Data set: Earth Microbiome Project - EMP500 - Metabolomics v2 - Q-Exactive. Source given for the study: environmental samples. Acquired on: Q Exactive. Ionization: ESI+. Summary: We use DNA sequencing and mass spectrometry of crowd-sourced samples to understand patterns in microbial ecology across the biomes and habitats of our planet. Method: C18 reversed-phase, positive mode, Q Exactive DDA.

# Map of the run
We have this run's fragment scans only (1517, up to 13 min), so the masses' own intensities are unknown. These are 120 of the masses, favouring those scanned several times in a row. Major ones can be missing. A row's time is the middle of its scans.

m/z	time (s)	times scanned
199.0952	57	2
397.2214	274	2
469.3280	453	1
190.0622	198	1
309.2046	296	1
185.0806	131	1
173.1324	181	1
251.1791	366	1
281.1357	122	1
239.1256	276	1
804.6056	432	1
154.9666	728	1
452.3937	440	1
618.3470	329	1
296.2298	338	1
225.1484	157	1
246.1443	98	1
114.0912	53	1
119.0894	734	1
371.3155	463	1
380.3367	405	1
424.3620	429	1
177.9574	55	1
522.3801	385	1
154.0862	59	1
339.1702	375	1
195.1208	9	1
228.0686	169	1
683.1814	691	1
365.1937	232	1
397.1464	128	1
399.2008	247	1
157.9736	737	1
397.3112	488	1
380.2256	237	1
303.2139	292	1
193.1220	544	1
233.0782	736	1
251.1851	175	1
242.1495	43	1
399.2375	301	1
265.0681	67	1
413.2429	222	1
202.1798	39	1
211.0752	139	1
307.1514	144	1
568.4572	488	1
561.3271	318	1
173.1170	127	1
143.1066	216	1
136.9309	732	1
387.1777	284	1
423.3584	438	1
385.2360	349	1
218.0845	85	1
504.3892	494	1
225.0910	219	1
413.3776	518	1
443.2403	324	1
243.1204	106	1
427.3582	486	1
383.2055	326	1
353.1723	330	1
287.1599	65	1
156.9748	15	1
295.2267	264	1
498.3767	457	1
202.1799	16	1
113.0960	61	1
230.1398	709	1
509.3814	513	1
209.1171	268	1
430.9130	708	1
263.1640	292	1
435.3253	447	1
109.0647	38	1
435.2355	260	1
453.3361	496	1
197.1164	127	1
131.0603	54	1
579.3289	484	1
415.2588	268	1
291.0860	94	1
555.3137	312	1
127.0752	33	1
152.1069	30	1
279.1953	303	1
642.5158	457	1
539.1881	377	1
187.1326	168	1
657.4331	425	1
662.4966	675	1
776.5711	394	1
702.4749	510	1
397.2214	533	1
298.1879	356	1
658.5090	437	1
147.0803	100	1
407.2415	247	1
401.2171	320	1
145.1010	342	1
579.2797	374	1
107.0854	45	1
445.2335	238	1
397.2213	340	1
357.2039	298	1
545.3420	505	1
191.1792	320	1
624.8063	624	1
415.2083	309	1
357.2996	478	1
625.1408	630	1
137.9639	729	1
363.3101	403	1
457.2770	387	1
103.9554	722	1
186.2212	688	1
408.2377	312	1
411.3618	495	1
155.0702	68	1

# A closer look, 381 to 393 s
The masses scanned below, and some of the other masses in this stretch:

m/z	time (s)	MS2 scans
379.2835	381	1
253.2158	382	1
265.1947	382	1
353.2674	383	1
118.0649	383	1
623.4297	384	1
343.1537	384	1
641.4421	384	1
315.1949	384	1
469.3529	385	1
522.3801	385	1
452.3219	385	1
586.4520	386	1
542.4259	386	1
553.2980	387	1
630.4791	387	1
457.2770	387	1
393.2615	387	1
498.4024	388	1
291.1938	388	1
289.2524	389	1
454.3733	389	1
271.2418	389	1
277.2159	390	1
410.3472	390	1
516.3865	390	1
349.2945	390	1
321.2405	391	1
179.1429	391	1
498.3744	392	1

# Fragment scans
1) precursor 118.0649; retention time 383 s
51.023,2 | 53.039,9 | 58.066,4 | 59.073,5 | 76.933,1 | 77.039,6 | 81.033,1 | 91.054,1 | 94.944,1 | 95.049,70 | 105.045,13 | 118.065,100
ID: Best ion formula, uncertain: C8H8N+.

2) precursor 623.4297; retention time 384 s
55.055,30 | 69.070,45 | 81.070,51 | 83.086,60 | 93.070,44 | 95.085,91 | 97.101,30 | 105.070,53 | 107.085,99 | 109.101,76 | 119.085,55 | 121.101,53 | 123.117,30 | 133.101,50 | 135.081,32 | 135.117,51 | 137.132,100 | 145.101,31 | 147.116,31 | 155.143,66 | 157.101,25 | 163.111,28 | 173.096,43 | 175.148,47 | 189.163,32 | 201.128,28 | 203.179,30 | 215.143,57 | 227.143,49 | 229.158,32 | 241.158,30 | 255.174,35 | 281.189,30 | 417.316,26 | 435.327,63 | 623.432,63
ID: Best ion formula, uncertain: C39H59O6+.
Peaks:
  623.432 C39H59O6+ precursor
  281.189 C20H25O+
  255.174 C18H23O+
  241.158 C17H21O+
  229.158 C16H21O+
  227.143 C16H19O+
  215.143 C15H19O+
  203.179 C15H23+
  201.128 C14H17O+
  189.163 C14H21+
  175.148 C13H19+
  173.096 C12H13O+
  163.111 C11H15O+
  157.101 C12H13+
  155.143 C10H19O+
  147.116 C11H15+
  145.101 C11H13+
  137.132 C10H17+
  135.117 C10H15+
  135.081 C9H11O+
  133.101 C10H13+
  123.117 C9H15+
  121.101 C9H13+
  119.085 C9H11+
  109.101 C8H13+
  107.085 C8H11+
  105.070 C8H9+
  97.101 C7H13+
  95.085 C7H11+
  93.070 C7H9+
  83.086 C6H11+
  81.070 C6H9+
  69.070 C5H9+
  55.055 C4H7+

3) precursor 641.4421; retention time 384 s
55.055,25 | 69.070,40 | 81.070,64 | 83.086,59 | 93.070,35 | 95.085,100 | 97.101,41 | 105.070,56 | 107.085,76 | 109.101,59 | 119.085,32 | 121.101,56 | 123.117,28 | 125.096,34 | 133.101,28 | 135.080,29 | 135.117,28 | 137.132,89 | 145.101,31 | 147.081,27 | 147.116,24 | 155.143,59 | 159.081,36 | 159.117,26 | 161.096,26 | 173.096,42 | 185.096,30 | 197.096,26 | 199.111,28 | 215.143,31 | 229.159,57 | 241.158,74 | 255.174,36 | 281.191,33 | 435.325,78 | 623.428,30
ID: Best ion formula, uncertain: C39H61O7+. This ion alone may not settle the call.
Peaks:
  623.428 C39H59O6+ loss of H2O
  435.325 C30H43O2+
  255.174 C18H23O+
  241.158 C17H21O+
  229.159 C16H21O+
  215.143 C15H19O+
  199.111 C14H15O+
  197.096 C14H13O+
  185.096 C13H13O+
  173.096 C12H13O+
  161.096 C11H13O+
  159.117 C12H15+
  159.081 C11H11O+
  155.143 C10H19O+
  147.116 C11H15+
  147.081 C10H11O+
  145.101 C11H13+
  137.132 C10H17+
  135.117 C10H15+
  135.080 C9H11O+
  133.101 C10H13+
  125.096 C8H13O+
  123.117 C9H15+
  121.101 C9H13+
  119.085 C9H11+
  109.101 C8H13+
  107.085 C8H11+
  105.070 C8H9+
  97.101 C7H13+
  95.085 C7H11+
  93.070 C7H9+
  83.086 C6H11+
  81.070 C6H9+
  69.070 C5H9+
  55.055 C4H7+

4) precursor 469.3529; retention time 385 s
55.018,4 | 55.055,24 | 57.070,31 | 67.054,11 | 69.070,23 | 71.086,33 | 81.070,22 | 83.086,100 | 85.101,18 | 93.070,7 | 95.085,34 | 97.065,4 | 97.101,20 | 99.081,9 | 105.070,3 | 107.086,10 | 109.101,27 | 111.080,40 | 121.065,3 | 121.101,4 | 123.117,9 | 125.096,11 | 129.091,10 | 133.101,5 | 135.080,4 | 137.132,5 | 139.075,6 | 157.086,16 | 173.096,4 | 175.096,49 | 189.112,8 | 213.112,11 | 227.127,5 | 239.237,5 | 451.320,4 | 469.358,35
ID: Best ion formula, uncertain: C27H49O6+. Likely class: Glycerolipids.
Peaks:
  239.237 C16H31O+
  227.127 C12H19O4+
  213.112 C11H17O4+
  189.112 C9H17O4+
  175.096 C8H15O4+
  173.096 C12H13O+
  157.086 C8H13O3+
  139.075 C8H11O2+
  137.132 C10H17+
  133.101 C10H13+
  129.091 C7H13O2+
  125.096 C8H13O+
  123.117 C9H15+
  111.080 C7H11O+
  109.101 C8H13+
  107.086 C8H11+
  99.081 C6H11O+
  97.101 C7H13+
  95.085 C7H11+
  93.070 C7H9+
  85.101 C6H13+
  83.086 C6H11+
  81.070 C6H9+
  71.086 C5H11+
  69.070 C5H9+
  67.054 C5H7+
  57.070 C4H9+
  55.055 C4H7+

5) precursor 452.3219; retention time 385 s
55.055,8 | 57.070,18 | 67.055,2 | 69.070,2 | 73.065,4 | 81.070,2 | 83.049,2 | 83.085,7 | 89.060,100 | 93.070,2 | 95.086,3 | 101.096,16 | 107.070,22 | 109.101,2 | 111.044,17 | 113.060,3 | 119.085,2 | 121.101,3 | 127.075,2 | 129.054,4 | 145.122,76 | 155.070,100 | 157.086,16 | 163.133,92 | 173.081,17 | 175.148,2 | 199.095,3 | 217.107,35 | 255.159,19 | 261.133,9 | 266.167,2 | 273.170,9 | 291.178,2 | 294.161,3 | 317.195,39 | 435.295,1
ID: [M+NH4]+ of C22H42O8, probably Bis[2-(2-butoxyethoxy)ethyl] hexandioate, CCCCOCCOCCOC(=O)CCCCC(=O)OCCOCCOCCCC.
Peaks:
  217.107 C10H17O5+
  173.081 C8H13O4+
  163.133 C8H19O3+ (*OCCOCCOCCCC)
  157.086 C8H13O3+
  155.070 C8H11O3+
  145.122 C8H17O2+ (*CCOCCOCCCC)
  129.054 C6H9O3+
  111.044 C6H7O2+
  107.070 C4H11O3+
  101.096 C6H13O+ (*CCOCCCC)
  89.060 C4H9O2+
  83.085 C6H11+
  57.070 C4H9+ (*CCCC)
  55.055 C4H7+
Chance of each structure for C22H42O8 [M+NH4]+:
  Bis[2-(2-butoxyethoxy)ethyl] hexandioate, CCCCOCCOCCOC(=O)CCCCC(=O)OCCOCCOCCCC: 0.71
  bis[2-(2-butoxyethoxy)ethyl] 2-propylpropanedioate, CCCCOCCOCCOC(=O)C(CCC)C(=O)OCCOCCOCCCC: 0.03
  none of these: 0.26

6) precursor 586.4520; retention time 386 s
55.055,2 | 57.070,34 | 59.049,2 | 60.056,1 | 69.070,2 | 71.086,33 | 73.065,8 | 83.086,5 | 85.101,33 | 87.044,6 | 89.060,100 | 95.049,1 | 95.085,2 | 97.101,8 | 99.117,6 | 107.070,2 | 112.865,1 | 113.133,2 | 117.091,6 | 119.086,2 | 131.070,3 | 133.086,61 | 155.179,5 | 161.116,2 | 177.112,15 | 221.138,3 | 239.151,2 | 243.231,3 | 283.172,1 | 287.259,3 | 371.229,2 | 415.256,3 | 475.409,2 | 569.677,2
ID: Tentatively CCCCCCCCCCCOCCOCCOCCOCCOCCOCCOCCOCCOCCO or a related isomer (C29H60O10, [M+NH4]+). Likely class: Organooxygen compounds.
Peaks:
  177.112 C8H17O4+
  155.179 C11H23+
  133.086 C6H13O3+
  117.091 C6H13O2+
  99.117 C7H15+
  97.101 C7H13+
  89.060 C4H9O2+
  87.044 C4H7O2+
  85.101 C6H13+
  83.086 C6H11+
  73.065 C4H9O+
  71.086 C5H11+
  57.070 C4H9+

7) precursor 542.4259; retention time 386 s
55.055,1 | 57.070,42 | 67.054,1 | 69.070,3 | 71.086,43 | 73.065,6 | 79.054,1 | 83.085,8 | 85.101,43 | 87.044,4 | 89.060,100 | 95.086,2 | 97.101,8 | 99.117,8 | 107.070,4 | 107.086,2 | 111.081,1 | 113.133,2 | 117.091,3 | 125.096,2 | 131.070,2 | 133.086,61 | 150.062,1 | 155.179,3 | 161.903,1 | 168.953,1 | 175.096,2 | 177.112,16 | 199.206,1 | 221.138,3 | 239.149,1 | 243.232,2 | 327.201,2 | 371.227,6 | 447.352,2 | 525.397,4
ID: Tentatively CCCCCCCCCCCOCCOCCOCCOCCOCCOCCOCCOCCO or a related isomer (C27H56O9, [M+NH4]+). Likely class: Organooxygen compounds.
Peaks:
  371.227 C16H35O9+
  177.112 C8H17O4+
  133.086 C6H13O3+
  107.070 C4H11O3+
  99.117 C7H15+
  97.101 C7H13+
  89.060 C4H9O2+
  87.044 C4H7O2+
  85.101 C6H13+
  83.085 C6H11+
  73.065 C4H9O+
  71.086 C5H11+
  57.070 C4H9+

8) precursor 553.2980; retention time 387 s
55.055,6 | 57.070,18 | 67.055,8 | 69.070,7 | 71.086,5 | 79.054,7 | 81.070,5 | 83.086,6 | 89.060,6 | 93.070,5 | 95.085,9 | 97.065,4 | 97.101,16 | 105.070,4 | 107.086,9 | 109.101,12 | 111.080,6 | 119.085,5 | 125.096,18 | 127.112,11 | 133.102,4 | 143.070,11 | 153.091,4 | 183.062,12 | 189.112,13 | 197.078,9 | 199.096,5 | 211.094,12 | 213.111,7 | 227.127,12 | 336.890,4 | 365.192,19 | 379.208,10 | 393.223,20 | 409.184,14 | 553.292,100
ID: Small ions: 153.091 C9H13O2+, 143.070 C7H11O3+, 133.102 C10H13+, 127.112 C8H15O+, 125.096 C8H13O+, 119.085 C9H11+, 111.080 C7H11O+, 109.101 C8H13+, 107.086 C8H11+, 105.070 C8H9+, 97.101 C7H13+, 97.065 C6H9O+, 95.085 C7H11+, 93.070 C7H9+, 89.060 C4H9O2+, 83.086 C6H11+, 81.070 C6H9+, 79.054 C6H7+, 71.086 C5H11+, 69.070 C5H9+, 67.055 C5H7+, 57.070 C4H9+. Commonly read as 89.060 (polyethylene glycol unit), though other structures fit. Formula: undetermined. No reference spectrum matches.

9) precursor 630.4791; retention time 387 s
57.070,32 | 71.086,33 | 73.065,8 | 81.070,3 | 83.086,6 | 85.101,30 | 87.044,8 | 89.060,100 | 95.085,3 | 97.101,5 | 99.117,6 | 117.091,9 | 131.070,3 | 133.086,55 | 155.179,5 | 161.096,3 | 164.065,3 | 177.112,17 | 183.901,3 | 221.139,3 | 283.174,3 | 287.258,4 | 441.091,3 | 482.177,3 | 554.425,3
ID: Tentatively CCCCCCCCCCCOCCOCCOCCOCCOCCOCCOCCOCCOCCOCCO or a related isomer (C31H64O11, [M+NH4]+). Likely class: Organooxygen compounds.
Peaks:
  177.112 C8H17O4+
  155.179 C11H23+
  133.086 C6H13O3+
  117.091 C6H13O2+
  99.117 C7H15+
  97.101 C7H13+
  89.060 C4H9O2+
  87.044 C4H7O2+
  85.101 C6H13+
  83.086 C6H11+
  73.065 C4H9O+
  71.086 C5H11+
  57.070 C4H9+

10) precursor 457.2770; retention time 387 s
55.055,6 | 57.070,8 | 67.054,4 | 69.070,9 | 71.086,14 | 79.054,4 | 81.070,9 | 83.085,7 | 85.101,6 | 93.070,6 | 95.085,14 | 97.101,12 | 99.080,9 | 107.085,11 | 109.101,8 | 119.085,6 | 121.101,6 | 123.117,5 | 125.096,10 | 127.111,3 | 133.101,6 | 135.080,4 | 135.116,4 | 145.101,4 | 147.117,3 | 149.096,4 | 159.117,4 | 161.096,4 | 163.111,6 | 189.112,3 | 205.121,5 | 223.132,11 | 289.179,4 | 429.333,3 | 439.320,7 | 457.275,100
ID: Appears at about the same time as scan 5, and together they fit one molecule, C22H42O8, as [M+NH4]+ there and [M+Na]+ here. Tentatively Bis[2-(2-butoxyethoxy)ethyl] hexandioate, CCCCOCCOCCOC(=O)CCCCC(=O)OCCOCCOCCCC (C22H42O8, [M+Na]+). This ion alone may not settle the call.
Peaks:
  457.275 C22H42NaO8+ precursor
  223.132 C13H19O3+
  205.121 C13H17O2+
  189.112 C9H17O4+
  163.111 C11H15O+
  161.096 C11H13O+
  159.117 C12H15+
  149.096 C10H13O+
  147.117 C11H15+
  145.101 C11H13+
  135.116 C10H15+
  135.080 C9H11O+
  133.101 C10H13+
  127.111 C8H15O+
  125.096 C8H13O+
  123.117 C9H15+
  121.101 C9H13+
  119.085 C9H11+
  109.101 C8H13+
  107.085 C8H11+
  99.080 C6H11O+
  97.101 C7H13+
  95.085 C7H11+
  93.070 C7H9+
  85.101 C6H13+
  83.085 C6H11+
  81.070 C6H9+
  79.054 C6H7+
  71.086 C5H11+
  69.070 C5H9+
  67.054 C5H7+
  57.070 C4H9+
  55.055 C4H7+

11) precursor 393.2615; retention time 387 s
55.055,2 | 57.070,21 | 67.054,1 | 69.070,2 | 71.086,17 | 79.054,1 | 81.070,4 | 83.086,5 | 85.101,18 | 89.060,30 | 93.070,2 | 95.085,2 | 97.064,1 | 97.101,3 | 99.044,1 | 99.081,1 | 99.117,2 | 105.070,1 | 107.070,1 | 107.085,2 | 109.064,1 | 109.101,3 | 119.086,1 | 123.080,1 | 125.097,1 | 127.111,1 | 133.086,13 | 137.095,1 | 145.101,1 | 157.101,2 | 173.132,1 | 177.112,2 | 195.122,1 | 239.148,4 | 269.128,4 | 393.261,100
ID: Ion C21H38NaO5+, likely [M+Na]+ of C21H38O5; structure open.
Peaks:
  393.261 C21H38NaO5+ precursor
  157.101 C12H13+
  119.086 C9H11+
  109.101 C8H13+
  107.085 C8H11+
  99.117 C7H15+
  99.044 C5H7O2+
  97.101 C7H13+
  97.064 C6H9O+
  95.085 C7H11+
  93.070 C7H9+
  85.101 C6H13+
  83.086 C6H11+
  81.070 C6H9+
  71.086 C5H11+
  69.070 C5H9+
  67.054 C5H7+
  57.070 C4H9+
  55.055 C4H7+

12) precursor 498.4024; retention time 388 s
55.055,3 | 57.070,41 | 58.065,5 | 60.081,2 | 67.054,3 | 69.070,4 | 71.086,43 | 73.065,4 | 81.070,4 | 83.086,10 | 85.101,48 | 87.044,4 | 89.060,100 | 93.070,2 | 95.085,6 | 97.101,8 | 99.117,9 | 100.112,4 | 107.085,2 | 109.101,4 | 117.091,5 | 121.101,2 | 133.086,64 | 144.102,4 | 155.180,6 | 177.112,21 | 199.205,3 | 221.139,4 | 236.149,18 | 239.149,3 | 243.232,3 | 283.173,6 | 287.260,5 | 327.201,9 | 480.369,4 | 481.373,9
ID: Small ions: 155.180 C11H23+, 133.086 C6H13O3+, 99.117 C7H15+, 97.101 C7H13+, 95.085 C7H11+, 89.060 C4H9O2+, 85.101 C6H13+, 83.086 C6H11+, 71.086 C5H11+. Commonly read as 133.086 (polyethylene glycol unit), 89.060 (polyethylene glycol unit), though other structures fit. Formula: undetermined. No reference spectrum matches.

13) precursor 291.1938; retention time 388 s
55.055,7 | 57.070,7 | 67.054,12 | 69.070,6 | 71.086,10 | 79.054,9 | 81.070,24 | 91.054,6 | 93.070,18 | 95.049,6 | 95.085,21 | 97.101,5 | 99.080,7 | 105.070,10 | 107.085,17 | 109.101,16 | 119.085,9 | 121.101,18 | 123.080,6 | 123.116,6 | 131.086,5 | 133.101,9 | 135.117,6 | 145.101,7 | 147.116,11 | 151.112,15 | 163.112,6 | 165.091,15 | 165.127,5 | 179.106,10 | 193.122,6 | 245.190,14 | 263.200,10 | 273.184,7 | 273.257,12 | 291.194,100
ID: Losses from the precursor: H2O to 273.184. Small ions: 165.127 C11H17O+, 163.112 C11H15O+, 151.112 C10H15O+, 147.116 C11H15+, 145.101 C11H13+, 135.117 C10H15+, 133.101 C10H13+, 131.086 C10H11+, 123.116 C9H15+, 123.080 C8H11O+, 121.101 C9H13+, 119.085 C9H11+, 109.101 C8H13+, 107.085 C8H11+, 105.070 C8H9+, 99.080 C6H11O+, 97.101 C7H13+, 95.085 C7H11+, 95.049 C6H7O+, 93.070 C7H9+, 91.054 C7H7+, 81.070 C6H9+, 79.054 C6H7+, 71.086 C5H11+, 69.070 C5H9+, 67.054 C5H7+, 57.070 C4H9+. Commonly read as 91.054 (benzyl or tropylium), though other structures fit. Formula: undetermined. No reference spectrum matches.

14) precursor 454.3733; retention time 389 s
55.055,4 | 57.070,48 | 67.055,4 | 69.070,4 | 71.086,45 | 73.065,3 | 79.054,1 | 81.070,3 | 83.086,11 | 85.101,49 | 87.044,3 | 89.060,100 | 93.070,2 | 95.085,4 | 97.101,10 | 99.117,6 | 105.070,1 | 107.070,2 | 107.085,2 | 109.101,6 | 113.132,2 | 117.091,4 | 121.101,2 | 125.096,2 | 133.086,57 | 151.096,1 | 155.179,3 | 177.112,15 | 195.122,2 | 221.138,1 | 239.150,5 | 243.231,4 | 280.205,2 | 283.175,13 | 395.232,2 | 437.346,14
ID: Tentatively CCCCCCCCCCCOCCOCCOCCOCCOCCOCCO or a related isomer (C23H48O7, [M+NH4]+). Likely class: Organooxygen compounds.
Peaks:
  437.346 C23H49O7+ loss of NH3
  283.175 C12H27O7+
  243.231 C15H31O2+
  239.150 C10H23O6+
  177.112 C8H17O4+
  133.086 C6H13O3+
  109.101 C8H13+
  99.117 C7H15+
  97.101 C7H13+
  95.085 C7H11+
  89.060 C4H9O2+
  85.101 C6H13+
  83.086 C6H11+
  71.086 C5H11+
  69.070 C5H9+
  57.070 C4H9+

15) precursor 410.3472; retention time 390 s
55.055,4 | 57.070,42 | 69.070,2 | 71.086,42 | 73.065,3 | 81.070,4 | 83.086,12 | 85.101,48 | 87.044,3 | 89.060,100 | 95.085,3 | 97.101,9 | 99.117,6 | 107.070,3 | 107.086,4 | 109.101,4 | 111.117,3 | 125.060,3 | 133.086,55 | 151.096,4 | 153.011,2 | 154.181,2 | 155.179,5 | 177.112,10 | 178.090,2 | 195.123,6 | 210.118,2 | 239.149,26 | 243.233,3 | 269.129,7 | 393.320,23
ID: Tentatively 2-[2-[2-[2-(2-undecoxyethoxy)ethoxy]ethoxy]ethoxy]ethanol, CCCCCCCCCCCOCCOCCOCCOCCOCCO or a related isomer (C21H44O6, [M+NH4]+). Likely class: Organooxygen compounds.
Peaks:
  393.320 C21H45O6+ loss of NH3
  239.149 C10H23O6+
  195.123 C8H19O5+
  155.179 C11H23+
  99.117 C7H15+
  97.101 C7H13+
  85.101 C6H13+
  83.086 C6H11+
  71.086 C5H11+
  57.070 C4H9+

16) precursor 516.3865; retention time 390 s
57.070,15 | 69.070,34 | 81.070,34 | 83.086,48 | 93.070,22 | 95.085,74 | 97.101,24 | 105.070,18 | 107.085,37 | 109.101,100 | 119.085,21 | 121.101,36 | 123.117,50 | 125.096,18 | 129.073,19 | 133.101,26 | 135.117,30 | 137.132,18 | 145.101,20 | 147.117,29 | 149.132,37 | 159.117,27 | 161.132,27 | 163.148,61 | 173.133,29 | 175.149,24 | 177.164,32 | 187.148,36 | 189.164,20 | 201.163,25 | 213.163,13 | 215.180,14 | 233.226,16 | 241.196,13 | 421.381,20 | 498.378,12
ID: Small ions: 163.148 C12H19+, 161.132 C12H17+, 159.117 C12H15+, 149.132 C11H17+, 147.117 C11H15+, 145.101 C11H13+, 137.132 C10H17+, 135.117 C10H15+, 133.101 C10H13+, 125.096 C8H13O+, 123.117 C9H15+, 121.101 C9H13+, 119.085 C9H11+, 109.101 C8H13+, 107.085 C8H11+, 105.070 C8H9+, 97.101 C7H13+, 95.085 C7H11+, 93.070 C7H9+, 83.086 C6H11+, 81.070 C6H9+, 69.070 C5H9+. Formula candidates: C32H54NO2S+ 0.24. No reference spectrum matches.

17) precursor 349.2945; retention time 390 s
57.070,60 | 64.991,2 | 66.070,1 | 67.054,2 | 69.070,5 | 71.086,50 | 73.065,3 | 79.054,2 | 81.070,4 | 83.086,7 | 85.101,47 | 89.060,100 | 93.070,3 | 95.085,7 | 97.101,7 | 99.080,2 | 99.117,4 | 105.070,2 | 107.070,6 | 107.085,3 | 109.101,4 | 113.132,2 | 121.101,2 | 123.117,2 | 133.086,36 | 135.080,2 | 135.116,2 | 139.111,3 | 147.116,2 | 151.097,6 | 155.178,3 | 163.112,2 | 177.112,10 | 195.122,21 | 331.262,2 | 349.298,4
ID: Likely 2-[2-[2-(2-undecoxyethoxy)ethoxy]ethoxy]ethanol, CCCCCCCCCCCOCCOCCOCCOCCO or a close isomer (C19H40O5, [M+H]+).
Peaks:
  349.298 C19H41O5+ precursor
  195.122 C8H19O5+
  151.097 C6H15O4+
  107.070 C4H11O3+
  99.117 C7H15+
  97.101 C7H13+
  95.085 C7H11+
  85.101 C6H13+
  83.086 C6H11+
  81.070 C6H9+
  71.086 C5H11+
  69.070 C5H9+
  57.070 C4H9+

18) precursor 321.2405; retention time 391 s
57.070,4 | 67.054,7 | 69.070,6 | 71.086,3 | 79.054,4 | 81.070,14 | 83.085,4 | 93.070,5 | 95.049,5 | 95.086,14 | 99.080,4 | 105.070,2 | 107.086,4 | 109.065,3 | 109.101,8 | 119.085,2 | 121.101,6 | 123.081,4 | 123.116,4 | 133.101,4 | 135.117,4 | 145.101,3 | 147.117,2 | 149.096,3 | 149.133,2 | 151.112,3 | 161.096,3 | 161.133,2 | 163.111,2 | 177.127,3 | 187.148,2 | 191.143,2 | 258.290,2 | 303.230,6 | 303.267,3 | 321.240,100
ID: Losses from the precursor: H2O to 303.230. Small ions: 163.111 C11H15O+, 151.112 C10H15O+, 149.096 C10H13O+, 147.117 C11H15+, 145.101 C11H13+, 133.101 C10H13+, 123.116 C9H15+, 121.101 C9H13+, 119.085 C9H11+, 109.101 C8H13+, 109.065 C7H9O+, 107.086 C8H11+, 105.070 C8H9+, 99.080 C6H11O+, 95.086 C7H11+, 95.049 C6H7O+, 93.070 C7H9+, 83.085 C6H11+, 81.070 C6H9+, 79.054 C6H7+, 71.086 C5H11+, 69.070 C5H9+, 67.054 C5H7+, 57.070 C4H9+. Formula: undetermined. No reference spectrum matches.

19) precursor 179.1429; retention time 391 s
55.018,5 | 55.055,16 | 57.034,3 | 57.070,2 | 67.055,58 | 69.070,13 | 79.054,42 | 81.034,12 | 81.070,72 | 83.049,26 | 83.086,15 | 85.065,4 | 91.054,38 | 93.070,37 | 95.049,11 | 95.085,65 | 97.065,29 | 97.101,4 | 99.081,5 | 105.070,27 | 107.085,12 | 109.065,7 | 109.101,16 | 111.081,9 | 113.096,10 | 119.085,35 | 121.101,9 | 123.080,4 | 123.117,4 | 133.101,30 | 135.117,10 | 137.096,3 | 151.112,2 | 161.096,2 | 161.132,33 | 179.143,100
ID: The ion is C12H19O+.
Peaks:
  179.143 C12H19O+ precursor
  161.132 C12H17+ loss of H2O
  137.096 C9H13O+ loss of C3H6
  135.117 C10H15+ loss of C2H4O
  133.101 C10H13+ loss of C2H6O
  123.117 C9H15+ loss of C3H4O
  123.080 C8H11O+ loss of C4H8
  121.101 C9H13+ loss of C3H6O
  119.085 C9H11+ loss of C3H8O
  113.096 C7H13O+ loss of C5H6
  111.081 C7H11O+ loss of C5H8
  109.101 C8H13+ loss of C4H6O
  109.065 C7H9O+ loss of C5H10
  107.085 C8H11+ loss of C4H8O
  105.070 C8H9+ loss of C4H10O
  99.081 C6H11O+ loss of C6H8
  97.101 C7H13+ loss of C5H6O
  97.065 C6H9O+ loss of C6H10
  95.085 C7H11+ loss of C5H8O
  95.049 C6H7O+ loss of C6H12
  93.070 C7H9+ loss of C5H10O
  91.054 C7H7+ loss of C5H12O
  85.065 C5H9O+ loss of C7H10
  83.086 C6H11+ loss of C6H8O
  83.049 C5H7O+ loss of C7H12
  81.070 C6H9+ loss of C6H10O
  81.034 C5H5O+ loss of C7H14
  79.054 C6H7+
  69.070 C5H9+
  67.055 C5H7+
  55.055 C4H7+
  55.018 C3H3O+

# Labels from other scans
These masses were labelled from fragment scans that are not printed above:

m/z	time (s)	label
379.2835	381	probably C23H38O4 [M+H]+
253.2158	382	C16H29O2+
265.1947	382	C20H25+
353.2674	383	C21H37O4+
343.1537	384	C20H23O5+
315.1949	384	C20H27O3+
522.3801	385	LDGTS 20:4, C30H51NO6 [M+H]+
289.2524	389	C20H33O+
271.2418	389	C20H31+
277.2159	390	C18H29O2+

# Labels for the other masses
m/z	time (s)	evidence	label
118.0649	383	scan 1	tentatively C8H8N+
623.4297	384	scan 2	tentatively C39H59O6+
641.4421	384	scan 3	tentatively C39H61O7+
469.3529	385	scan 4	tentatively C27H49O6+
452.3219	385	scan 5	likely Bis[2-(2-butoxyethoxy)ethyl] hexandioate, C22H42O8 [M+NH4]+, usually a lab contaminant
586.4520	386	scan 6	tentatively CCCCCCCCCCCOCCOCCOCCOCCOCCOCCOCCOCCOCCO or an isomer, C29H60O10 [M+NH4]+, usually a lab contaminant
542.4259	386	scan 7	tentatively CCCCCCCCCCCOCCOCCOCCOCCOCCOCCOCCOCCO or an isomer, C27H56O9 [M+NH4]+, usually a lab contaminant
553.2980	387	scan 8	unassigned
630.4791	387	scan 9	tentatively CCCCCCCCCCCOCCOCCOCCOCCOCCOCCOCCOCCOCCOCCO or an isomer, C31H64O11 [M+NH4]+, usually a lab contaminant
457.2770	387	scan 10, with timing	probably [M+Na]+ of the molecule that gives 452.3219 (likely Bis[2-(2-butoxyethoxy)ethyl] hexandioate), usually a lab contaminant
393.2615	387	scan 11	probably C21H38O5 [M+Na]+
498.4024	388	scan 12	unassigned
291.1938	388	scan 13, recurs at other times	unassigned (perhaps background, or a peak's tail)
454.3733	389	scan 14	tentatively CCCCCCCCCCCOCCOCCOCCOCCOCCOCCO or an isomer, C23H48O7 [M+NH4]+, usually a lab contaminant
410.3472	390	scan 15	tentatively 2-[2-[2-[2-(2-undecoxyethoxy)ethoxy]ethoxy]ethoxy]ethanol or an isomer, C21H44O6 [M+NH4]+, usually a lab contaminant
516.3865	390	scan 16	unassigned
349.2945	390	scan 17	likely 2-[2-[2-(2-undecoxyethoxy)ethoxy]ethoxy]ethanol or an isomer, C19H40O5 [M+H]+, usually a lab contaminant
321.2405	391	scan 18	unassigned
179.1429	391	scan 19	C12H19O+
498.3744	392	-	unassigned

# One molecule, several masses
- At 385 s, 2 masses probably come from one molecule, likely Bis[2-(2-butoxyethoxy)ethyl] hexandioate (C22H42O8), usually a lab contaminant: 452.3219 [M+NH4]+ and 457.2770 [M+Na]+.